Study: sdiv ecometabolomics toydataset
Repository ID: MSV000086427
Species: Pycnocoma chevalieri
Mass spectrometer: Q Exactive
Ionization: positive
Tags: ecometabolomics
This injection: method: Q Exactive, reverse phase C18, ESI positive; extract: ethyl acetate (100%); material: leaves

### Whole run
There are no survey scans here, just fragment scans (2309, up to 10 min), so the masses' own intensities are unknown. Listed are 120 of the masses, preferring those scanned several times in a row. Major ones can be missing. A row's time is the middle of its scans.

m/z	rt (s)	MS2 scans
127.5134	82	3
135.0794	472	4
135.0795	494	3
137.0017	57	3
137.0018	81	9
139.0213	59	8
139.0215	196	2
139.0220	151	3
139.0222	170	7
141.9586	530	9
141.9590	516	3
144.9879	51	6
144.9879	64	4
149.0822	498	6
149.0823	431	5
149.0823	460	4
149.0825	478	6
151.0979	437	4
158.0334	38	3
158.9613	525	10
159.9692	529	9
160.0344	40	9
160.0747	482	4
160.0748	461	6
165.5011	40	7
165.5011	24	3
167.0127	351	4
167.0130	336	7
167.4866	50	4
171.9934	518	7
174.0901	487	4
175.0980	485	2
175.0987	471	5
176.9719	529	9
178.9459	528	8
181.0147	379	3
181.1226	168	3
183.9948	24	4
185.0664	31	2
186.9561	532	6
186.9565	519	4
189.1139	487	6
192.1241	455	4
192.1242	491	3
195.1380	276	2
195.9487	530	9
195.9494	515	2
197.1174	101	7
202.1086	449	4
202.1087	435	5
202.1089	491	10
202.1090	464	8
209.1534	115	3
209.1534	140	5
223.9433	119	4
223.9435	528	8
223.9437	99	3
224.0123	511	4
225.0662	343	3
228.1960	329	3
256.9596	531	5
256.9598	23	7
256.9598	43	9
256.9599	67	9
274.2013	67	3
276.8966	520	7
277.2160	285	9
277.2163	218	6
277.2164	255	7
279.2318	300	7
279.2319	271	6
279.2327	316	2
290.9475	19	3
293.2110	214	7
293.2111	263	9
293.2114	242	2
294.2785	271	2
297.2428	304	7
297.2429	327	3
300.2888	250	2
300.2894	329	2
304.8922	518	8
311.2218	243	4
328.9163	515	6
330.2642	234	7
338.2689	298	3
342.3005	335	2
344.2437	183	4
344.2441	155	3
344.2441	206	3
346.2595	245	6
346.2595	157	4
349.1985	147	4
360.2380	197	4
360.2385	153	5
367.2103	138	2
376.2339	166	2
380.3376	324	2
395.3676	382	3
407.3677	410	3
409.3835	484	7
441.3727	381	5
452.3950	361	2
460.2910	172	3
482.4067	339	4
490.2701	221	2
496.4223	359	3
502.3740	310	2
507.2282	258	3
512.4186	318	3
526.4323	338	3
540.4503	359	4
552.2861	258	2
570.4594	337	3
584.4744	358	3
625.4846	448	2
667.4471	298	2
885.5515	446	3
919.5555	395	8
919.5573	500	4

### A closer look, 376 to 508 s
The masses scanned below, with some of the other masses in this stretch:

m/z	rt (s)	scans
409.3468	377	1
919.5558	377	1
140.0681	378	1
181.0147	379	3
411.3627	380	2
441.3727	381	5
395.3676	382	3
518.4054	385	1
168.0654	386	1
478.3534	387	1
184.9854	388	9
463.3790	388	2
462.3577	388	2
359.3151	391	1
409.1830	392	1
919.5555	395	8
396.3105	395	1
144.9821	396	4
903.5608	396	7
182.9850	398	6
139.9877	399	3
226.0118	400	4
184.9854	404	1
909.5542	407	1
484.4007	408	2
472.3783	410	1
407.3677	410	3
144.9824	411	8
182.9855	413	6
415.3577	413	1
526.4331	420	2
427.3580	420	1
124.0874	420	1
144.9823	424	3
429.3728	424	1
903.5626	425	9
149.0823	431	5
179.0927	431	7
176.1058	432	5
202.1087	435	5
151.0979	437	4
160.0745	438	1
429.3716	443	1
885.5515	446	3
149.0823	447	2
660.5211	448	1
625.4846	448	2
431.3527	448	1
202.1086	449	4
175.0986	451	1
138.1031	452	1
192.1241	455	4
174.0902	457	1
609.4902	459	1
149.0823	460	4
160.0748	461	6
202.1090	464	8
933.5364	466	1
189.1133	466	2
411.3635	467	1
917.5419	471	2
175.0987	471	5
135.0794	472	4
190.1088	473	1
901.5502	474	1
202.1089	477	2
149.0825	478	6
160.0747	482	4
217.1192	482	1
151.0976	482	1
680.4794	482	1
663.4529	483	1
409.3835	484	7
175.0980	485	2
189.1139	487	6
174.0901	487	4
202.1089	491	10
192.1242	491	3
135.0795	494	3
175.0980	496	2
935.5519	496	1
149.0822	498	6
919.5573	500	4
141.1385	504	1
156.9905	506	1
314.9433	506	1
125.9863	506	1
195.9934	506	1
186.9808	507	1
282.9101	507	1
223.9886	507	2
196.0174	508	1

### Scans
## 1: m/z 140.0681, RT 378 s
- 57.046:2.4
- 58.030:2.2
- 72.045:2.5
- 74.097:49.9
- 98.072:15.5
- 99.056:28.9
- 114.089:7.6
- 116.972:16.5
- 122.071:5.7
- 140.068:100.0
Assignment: Small ions: 99.056 C4H7N2O+, 72.045 C3H6NO+.

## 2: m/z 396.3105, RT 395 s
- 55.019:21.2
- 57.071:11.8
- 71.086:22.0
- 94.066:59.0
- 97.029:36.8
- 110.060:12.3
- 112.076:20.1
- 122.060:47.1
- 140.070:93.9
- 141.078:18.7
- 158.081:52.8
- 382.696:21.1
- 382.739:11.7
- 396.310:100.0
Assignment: Peaks explained: 158.081 C7H12NO3+, 140.070 C7H10NO2+, 122.060 C7H8NO+, 97.029 C5H5O2+, 94.066 C6H8N+, 71.086 C5H11+. Best ion formula, uncertain: C23H42NO4+. Estimated probability 0.70.

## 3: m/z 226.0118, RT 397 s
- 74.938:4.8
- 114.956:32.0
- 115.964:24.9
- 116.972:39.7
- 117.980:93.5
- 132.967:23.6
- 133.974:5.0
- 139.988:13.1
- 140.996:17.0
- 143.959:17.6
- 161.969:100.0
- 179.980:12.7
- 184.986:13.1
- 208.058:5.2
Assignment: Reads as inorganic or metal-containing ion. Estimated probability 0.80.

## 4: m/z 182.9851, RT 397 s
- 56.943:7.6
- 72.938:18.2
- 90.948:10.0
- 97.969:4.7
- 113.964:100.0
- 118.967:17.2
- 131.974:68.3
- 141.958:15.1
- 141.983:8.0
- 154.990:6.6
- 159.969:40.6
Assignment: Reads as inorganic or metal-containing ion. Estimated probability 0.80.

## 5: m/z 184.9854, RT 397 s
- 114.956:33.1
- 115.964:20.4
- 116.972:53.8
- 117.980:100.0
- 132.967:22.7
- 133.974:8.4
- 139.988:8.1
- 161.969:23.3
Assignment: Reads as inorganic or metal-containing ion. Estimated probability 0.80.

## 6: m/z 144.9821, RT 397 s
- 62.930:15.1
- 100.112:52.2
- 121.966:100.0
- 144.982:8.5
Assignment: Reads as inorganic or metal-containing ion. This scan alone may not settle the call. Estimated probability 0.55.

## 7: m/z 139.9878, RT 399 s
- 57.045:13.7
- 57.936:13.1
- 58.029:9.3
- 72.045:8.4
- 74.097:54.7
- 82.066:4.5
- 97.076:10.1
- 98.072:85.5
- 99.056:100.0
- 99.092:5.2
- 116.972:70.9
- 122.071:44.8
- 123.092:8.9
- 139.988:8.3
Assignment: Not annotated.

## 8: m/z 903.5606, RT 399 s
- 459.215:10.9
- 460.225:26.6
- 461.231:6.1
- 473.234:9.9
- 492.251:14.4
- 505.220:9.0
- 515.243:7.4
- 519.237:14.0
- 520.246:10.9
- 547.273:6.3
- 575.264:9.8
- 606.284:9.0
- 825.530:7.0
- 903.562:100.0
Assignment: Assigned ions: 606.284 C38H40NO6+, 520.246 C29H34N3O6+, 460.225 C27H30N3O4+. Likely formula C55H74N4O7 ([M+H]+, ion C55H75N4O7+). Estimated probability 0.88.
Possible structures for C55H74N4O7 [M+H]+ (probability):
C=Cc1c(C)c2cc3nc(c4c5nc(cc6[nH]c(cc1[nH]2)c(C)c6CC)C(C)=C5C(=O)OC4(O)C(=O)OC)C(CCC(=O)OCC=C(C)CCCC(C)CCCC(C)CCCC(C)C)C3C: 0.18
C=Cc1c(C)c2cc3nc(c4c5nc(cc6[nH]c(cc1[nH]2)c(C)c6CC)C(C)=C5C1(O)OOC41C(=O)OC)C(CCC(=O)OCC=C(C)CCCC(C)CCCC(C)CCCC(C)C)C3C: 0.03
none of these: 0.79

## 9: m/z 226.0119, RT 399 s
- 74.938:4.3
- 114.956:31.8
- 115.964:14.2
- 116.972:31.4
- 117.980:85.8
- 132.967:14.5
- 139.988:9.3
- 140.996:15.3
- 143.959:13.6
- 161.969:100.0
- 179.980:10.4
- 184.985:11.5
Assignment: Reads as inorganic or metal-containing ion. Estimated probability 0.80.

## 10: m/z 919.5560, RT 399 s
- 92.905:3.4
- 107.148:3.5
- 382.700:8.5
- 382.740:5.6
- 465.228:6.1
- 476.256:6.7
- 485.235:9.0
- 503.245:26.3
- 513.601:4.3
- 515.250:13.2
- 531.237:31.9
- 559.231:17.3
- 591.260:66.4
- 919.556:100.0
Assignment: Peaks explained: 591.260 C35H35N4O5+, 559.231 C33H35O8+. Likely formula C55H74N4O8 ([M+H]+, ion C55H75N4O8+). Estimated probability 0.75.

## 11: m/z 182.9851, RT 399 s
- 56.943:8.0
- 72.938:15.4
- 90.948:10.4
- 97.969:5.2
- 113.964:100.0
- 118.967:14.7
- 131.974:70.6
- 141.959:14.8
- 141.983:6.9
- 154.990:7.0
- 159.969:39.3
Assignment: Reads as inorganic or metal-containing ion. Estimated probability 0.80.

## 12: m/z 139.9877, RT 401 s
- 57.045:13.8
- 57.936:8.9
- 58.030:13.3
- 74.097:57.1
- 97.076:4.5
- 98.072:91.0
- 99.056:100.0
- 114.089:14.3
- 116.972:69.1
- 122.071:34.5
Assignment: Not annotated.

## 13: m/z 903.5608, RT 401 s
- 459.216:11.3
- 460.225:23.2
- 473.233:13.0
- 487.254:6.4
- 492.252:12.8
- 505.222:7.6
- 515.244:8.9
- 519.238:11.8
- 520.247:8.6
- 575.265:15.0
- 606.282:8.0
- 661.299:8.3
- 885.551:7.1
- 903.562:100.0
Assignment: Losses from the precursor: H2O to 885.551. Assigned product ions: 885.551 C55H73N4O6+, 575.265 C35H35N4O4+, 487.254 C25H35N4O6+, 460.225 C27H30N3O4+. Likely formula C55H74N4O7 ([M+H]+, ion C55H75N4O7+). Estimated probability 0.88.
Possible structures for C55H74N4O7 [M+H]+ (probability):
C=Cc1c(C)c2cc3nc(c4c5nc(cc6[nH]c(cc1[nH]2)c(C)c6CC)C(C)=C5C(=O)OC4(O)C(=O)OC)C(CCC(=O)OCC=C(C)CCCC(C)CCCC(C)CCCC(C)C)C3C: 0.18
C=Cc1c(C)c2cc3nc(c4c5nc(cc6[nH]c(cc1[nH]2)c(C)c6CC)C(C)=C5C1(O)OOC41C(=O)OC)C(CCC(=O)OCC=C(C)CCCC(C)CCCC(C)CCCC(C)C)C3C: 0.03
none of these: 0.79

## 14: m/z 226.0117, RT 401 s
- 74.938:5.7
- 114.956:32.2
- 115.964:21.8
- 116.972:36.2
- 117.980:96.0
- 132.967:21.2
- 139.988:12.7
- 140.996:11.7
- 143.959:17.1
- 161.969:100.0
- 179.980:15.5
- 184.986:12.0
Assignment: Reads as inorganic or metal-containing ion. Estimated probability 0.80.

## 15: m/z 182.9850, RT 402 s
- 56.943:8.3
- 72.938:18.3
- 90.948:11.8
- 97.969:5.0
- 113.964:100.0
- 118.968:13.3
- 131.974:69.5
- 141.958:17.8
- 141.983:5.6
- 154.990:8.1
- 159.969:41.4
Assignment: Reads as inorganic or metal-containing ion. Estimated probability 0.80.

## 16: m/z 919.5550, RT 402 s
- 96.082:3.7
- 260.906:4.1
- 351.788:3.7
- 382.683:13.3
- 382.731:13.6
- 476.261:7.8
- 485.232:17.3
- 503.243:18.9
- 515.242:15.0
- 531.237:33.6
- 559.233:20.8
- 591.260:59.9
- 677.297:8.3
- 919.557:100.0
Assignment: Assigned ions: 677.297 C39H41N4O7+, 591.260 C35H35N4O5+, 476.261 C33H34NO2+. Likely formula C55H74N4O8 ([M+H]+, ion C55H75N4O8+). Estimated probability 0.74.

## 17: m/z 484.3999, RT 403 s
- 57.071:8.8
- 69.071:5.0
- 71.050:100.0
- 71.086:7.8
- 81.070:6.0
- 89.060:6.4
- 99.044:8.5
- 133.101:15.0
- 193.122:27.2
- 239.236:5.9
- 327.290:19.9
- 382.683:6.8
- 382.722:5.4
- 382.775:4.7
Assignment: Fragments: 327.290 C20H39O3+, 193.122 C12H17O2+, 133.101 C10H13+, 99.044 C5H7O2+, 71.050 C4H7O+, 57.071 C4H9+. Best ion formula, uncertain: C28H54NO5+. Estimated probability 0.69.

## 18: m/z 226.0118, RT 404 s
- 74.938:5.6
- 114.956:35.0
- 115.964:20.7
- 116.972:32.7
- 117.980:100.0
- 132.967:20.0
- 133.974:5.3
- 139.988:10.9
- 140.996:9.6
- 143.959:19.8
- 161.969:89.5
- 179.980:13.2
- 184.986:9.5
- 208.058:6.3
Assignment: Reads as inorganic or metal-containing ion. Estimated probability 0.80.

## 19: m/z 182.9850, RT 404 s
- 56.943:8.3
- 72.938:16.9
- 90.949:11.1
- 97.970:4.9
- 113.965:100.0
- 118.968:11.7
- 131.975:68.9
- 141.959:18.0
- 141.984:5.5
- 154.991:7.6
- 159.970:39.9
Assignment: Reads as inorganic or metal-containing ion. Estimated probability 0.80.

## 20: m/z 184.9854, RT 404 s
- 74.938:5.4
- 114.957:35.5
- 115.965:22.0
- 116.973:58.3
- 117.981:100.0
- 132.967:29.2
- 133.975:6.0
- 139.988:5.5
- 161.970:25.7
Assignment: Reads as inorganic or metal-containing ion. Estimated probability 0.80.

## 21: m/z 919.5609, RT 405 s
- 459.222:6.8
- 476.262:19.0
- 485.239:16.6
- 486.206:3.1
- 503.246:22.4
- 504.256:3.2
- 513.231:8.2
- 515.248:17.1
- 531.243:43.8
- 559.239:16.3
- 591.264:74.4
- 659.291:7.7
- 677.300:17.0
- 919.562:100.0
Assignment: Fragment formulas: 677.300 C39H41N4O7+, 591.264 C35H35N4O5+, 504.256 C34H34NO3+, 485.239 C25H33N4O6+, 476.262 C33H34NO2+, 459.222 C30H27N4O+. Likely formula C55H74N4O8 ([M+H]+, ion C55H75N4O8+). Estimated probability 0.78.

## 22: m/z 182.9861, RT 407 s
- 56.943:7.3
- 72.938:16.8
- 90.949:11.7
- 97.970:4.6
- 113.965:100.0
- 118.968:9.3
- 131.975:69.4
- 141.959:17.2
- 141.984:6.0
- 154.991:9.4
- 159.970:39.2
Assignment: Reads as inorganic or metal-containing ion. Estimated probability 0.80.

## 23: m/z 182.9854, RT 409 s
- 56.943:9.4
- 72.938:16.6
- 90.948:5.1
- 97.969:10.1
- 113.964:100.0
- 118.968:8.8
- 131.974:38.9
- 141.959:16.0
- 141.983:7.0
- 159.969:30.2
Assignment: Reads as inorganic or metal-containing ion. Estimated probability 0.80.

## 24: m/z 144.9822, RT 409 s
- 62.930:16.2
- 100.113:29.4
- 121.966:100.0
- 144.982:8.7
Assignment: Reads as inorganic or metal-containing ion. This scan alone may not settle the call. Estimated probability 0.66.

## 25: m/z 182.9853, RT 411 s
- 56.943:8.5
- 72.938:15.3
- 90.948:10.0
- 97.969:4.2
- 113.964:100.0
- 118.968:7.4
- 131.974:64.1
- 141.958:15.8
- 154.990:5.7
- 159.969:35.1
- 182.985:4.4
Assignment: Reads as inorganic or metal-containing ion. Estimated probability 0.80.

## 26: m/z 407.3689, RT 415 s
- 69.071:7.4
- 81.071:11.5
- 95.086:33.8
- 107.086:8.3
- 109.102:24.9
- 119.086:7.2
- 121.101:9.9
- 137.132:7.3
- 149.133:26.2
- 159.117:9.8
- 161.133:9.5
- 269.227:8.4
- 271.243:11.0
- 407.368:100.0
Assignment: Composition C30H47+; not identified further. This scan alone may not settle the call. Estimated probability 0.92.

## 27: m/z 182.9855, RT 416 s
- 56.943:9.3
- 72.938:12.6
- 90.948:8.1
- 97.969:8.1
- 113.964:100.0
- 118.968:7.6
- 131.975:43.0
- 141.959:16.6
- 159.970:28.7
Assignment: Reads as inorganic or metal-containing ion. Estimated probability 0.80.

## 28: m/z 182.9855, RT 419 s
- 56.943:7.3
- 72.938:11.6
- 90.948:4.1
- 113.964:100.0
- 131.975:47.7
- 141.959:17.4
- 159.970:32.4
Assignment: Reads as inorganic or metal-containing ion. Estimated probability 0.80.

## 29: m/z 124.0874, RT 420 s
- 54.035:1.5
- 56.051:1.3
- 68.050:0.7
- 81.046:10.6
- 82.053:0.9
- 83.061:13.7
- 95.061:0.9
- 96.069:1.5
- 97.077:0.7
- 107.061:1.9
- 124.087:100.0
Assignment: Losses from the precursor: NH3 to 107.061. Best ion formula, uncertain: C6H10N3+. This scan alone may not settle the call. Estimated probability 0.85.

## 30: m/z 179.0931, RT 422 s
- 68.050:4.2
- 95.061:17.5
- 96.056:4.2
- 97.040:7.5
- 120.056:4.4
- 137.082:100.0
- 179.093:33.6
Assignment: Losses from the precursor: C2H2O to 137.082. Likely formula C8H10N4O ([M+H]+, ion C8H11N4O+). Estimated probability 0.89.

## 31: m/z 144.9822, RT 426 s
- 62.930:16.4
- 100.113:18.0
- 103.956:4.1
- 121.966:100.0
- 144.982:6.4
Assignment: Reads as inorganic or metal-containing ion. This scan alone may not settle the call. Estimated probability 0.61.

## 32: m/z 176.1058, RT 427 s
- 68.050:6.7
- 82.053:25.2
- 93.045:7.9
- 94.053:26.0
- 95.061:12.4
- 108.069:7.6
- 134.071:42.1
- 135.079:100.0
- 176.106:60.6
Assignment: Small ions: 68.050 C4H6N+.

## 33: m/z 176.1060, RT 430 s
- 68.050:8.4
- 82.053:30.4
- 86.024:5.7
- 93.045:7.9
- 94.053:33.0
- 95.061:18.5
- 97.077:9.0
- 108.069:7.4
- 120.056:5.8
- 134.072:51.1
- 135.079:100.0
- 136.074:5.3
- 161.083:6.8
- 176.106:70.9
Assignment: Small ions: 97.077 C5H9N2+, 68.050 C4H6N+.

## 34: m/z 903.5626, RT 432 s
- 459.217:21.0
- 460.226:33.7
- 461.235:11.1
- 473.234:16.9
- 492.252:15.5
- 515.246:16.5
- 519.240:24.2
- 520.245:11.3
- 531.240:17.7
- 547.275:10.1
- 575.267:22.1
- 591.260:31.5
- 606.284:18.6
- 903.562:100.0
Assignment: Assigned product ions: 606.284 C38H40NO6+, 591.260 C35H35N4O5+, 575.267 C35H35N4O4+, 547.275 C34H35N4O3+. Likely formula C55H74N4O7 ([M+H]+, ion C55H75N4O7+). Estimated probability 0.87.
Possible structures for C55H74N4O7 [M+H]+ (probability):
C=Cc1c(C)c2cc3nc(c4c5nc(cc6[nH]c(cc1[nH]2)c(C)c6CC)C(C)=C5C(=O)OC4(O)C(=O)OC)C(CCC(=O)OCC=C(C)CCCC(C)CCCC(C)CCCC(C)C)C3C: 0.18
C=Cc1c(C)c2cc3nc(c4c5nc(cc6[nH]c(cc1[nH]2)c(C)c6CC)C(C)=C5C1(O)OOC41C(=O)OC)C(CCC(=O)OCC=C(C)CCCC(C)CCCC(C)CCCC(C)C)C3C: 0.03
none of these: 0.79

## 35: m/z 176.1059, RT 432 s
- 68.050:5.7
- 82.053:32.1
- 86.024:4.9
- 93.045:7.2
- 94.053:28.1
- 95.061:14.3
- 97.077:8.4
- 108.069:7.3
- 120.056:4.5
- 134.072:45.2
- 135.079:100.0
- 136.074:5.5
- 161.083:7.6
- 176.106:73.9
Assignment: Small ions: 68.050 C4H6N+.

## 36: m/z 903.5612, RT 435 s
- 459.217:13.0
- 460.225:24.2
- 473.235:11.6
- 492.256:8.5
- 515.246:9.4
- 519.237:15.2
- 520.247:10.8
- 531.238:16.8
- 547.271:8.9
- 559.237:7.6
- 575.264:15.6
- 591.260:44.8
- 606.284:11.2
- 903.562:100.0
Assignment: Best ion formula, uncertain: C55H75N4O7+. This scan alone may not settle the call. Estimated probability 0.76.

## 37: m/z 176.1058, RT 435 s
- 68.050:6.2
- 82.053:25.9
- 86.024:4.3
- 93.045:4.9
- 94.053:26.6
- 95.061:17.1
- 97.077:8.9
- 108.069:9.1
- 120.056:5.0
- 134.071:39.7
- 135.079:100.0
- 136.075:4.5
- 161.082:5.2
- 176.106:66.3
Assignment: Best ion formula, uncertain: C11H14NO+. The call may need more than this one scan.

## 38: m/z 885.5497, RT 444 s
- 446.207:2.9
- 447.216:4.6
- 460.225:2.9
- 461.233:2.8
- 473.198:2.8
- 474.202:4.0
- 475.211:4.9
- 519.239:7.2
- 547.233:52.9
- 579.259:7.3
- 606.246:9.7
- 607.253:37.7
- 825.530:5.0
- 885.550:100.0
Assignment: Peaks explained: 607.253 C35H35N4O6+, 579.259 C34H35N4O5+, 547.233 C33H31N4O4+, 519.239 C32H31N4O3+. [M+H]+ of C55H72N4O6; a weak lead is Pheophytin-b, C=Cc1c(C)c2cc3nc(c4c5[nH]c(cc6nc(cc1[nH]2)C(C=O)=C6CC)c(C)c5C(=O)C4C(=O)OC)C(CCC(=O)OCC=C(C)CCCC(C)CCCC(C)CCCC(C)C)C3C or something close to it. Estimated probability 0.64.

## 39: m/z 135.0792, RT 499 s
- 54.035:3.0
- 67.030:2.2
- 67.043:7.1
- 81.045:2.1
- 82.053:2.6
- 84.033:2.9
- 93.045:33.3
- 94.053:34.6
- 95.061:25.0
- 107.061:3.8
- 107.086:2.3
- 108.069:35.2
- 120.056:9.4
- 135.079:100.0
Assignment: Losses from the precursor: HCN to 108.069. Small ions: 107.086 C8H11+, 107.061 C6H7N2+, 95.061 C5H7N2+, 81.045 C4H5N2+, 67.030 C3H3N2+.

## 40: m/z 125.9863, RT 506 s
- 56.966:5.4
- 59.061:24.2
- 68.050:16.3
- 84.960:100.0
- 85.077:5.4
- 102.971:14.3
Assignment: No confident match or formula.

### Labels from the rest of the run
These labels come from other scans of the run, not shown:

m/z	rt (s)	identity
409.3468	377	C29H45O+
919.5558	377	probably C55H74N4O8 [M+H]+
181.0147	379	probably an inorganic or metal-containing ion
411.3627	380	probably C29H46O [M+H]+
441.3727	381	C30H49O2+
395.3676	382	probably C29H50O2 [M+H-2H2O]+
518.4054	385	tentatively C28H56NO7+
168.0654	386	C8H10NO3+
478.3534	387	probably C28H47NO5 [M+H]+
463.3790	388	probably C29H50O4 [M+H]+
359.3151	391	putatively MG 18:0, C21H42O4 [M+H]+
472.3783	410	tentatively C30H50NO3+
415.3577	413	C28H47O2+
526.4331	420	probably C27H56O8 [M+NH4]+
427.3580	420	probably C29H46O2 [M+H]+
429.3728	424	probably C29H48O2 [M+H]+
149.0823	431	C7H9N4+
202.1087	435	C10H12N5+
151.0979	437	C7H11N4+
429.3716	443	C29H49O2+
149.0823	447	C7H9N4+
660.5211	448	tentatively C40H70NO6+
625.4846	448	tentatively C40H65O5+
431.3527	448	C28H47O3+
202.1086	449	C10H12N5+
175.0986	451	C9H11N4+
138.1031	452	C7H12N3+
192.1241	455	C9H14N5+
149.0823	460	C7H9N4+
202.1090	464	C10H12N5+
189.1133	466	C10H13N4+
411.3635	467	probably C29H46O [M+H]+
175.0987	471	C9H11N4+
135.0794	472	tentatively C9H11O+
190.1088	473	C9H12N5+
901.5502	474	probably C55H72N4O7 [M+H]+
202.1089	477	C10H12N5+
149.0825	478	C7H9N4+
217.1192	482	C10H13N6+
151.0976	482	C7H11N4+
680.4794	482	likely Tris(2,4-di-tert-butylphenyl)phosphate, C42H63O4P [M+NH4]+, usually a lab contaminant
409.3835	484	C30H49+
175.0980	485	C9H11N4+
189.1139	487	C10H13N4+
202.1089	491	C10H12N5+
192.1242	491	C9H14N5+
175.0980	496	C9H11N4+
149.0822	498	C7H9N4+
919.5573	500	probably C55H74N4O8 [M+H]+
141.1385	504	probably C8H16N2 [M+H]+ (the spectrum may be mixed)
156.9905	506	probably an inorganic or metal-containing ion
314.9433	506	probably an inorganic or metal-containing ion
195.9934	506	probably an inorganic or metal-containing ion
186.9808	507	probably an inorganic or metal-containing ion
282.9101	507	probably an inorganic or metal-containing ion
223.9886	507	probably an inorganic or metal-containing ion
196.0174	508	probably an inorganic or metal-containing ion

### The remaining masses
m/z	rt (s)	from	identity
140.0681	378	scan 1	unknown
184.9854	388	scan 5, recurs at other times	probably an inorganic or metal-containing ion (perhaps background, or a peak's tail)
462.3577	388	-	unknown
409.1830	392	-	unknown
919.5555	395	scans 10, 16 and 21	probably C55H74N4O8 [M+H]+
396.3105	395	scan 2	tentatively C23H42NO4+
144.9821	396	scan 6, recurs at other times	probably an inorganic or metal-containing ion (perhaps background, or a peak's tail)
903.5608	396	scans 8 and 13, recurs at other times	probably C55H74N4O7 [M+H]+ (perhaps background, or a peak's tail)
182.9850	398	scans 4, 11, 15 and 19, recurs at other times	probably an inorganic or metal-containing ion (perhaps background, or a peak's tail)
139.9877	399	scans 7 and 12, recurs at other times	unknown (perhaps background, or a peak's tail)
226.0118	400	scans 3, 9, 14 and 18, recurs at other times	probably an inorganic or metal-containing ion (perhaps background, or a peak's tail)
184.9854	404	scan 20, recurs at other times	probably an inorganic or metal-containing ion (perhaps background, or a peak's tail)
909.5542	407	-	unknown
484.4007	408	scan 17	tentatively C28H54NO5+
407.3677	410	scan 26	probably C30H47+
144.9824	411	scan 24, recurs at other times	probably an inorganic or metal-containing ion (perhaps background, or a peak's tail)
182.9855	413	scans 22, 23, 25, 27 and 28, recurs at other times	probably an inorganic or metal-containing ion (perhaps background, or a peak's tail)
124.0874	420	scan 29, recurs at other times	tentatively C6H10N3+ (perhaps background, or a peak's tail)
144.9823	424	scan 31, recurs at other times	probably an inorganic or metal-containing ion (perhaps background, or a peak's tail)
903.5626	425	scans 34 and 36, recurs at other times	probably C55H74N4O7 [M+H]+ (perhaps background, or a peak's tail)
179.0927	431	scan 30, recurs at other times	probably C8H10N4O [M+H]+ (perhaps background, or a peak's tail)
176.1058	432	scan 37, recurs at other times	tentatively C11H14NO+ (perhaps background, or a peak's tail)
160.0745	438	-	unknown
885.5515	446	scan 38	tentatively Pheophytin-b or an isomer, C55H72N4O6 [M+H]+
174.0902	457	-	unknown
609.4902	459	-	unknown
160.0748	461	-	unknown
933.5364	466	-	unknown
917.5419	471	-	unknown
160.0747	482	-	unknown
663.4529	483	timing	probably [M+H]+ of the molecule that gives 680.4794 (likely Tris(2,4-di-tert-butylphenyl)phosphate), usually a lab contaminant
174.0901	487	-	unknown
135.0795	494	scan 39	unknown
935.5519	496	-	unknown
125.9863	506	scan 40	unknown

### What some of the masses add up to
- At 482 s, 2 masses probably come from one molecule, likely Tris(2,4-di-tert-butylphenyl)phosphate (C42H63O4P), usually a lab contaminant: 680.4794 [M+NH4]+ and 663.4529 [M+H]+.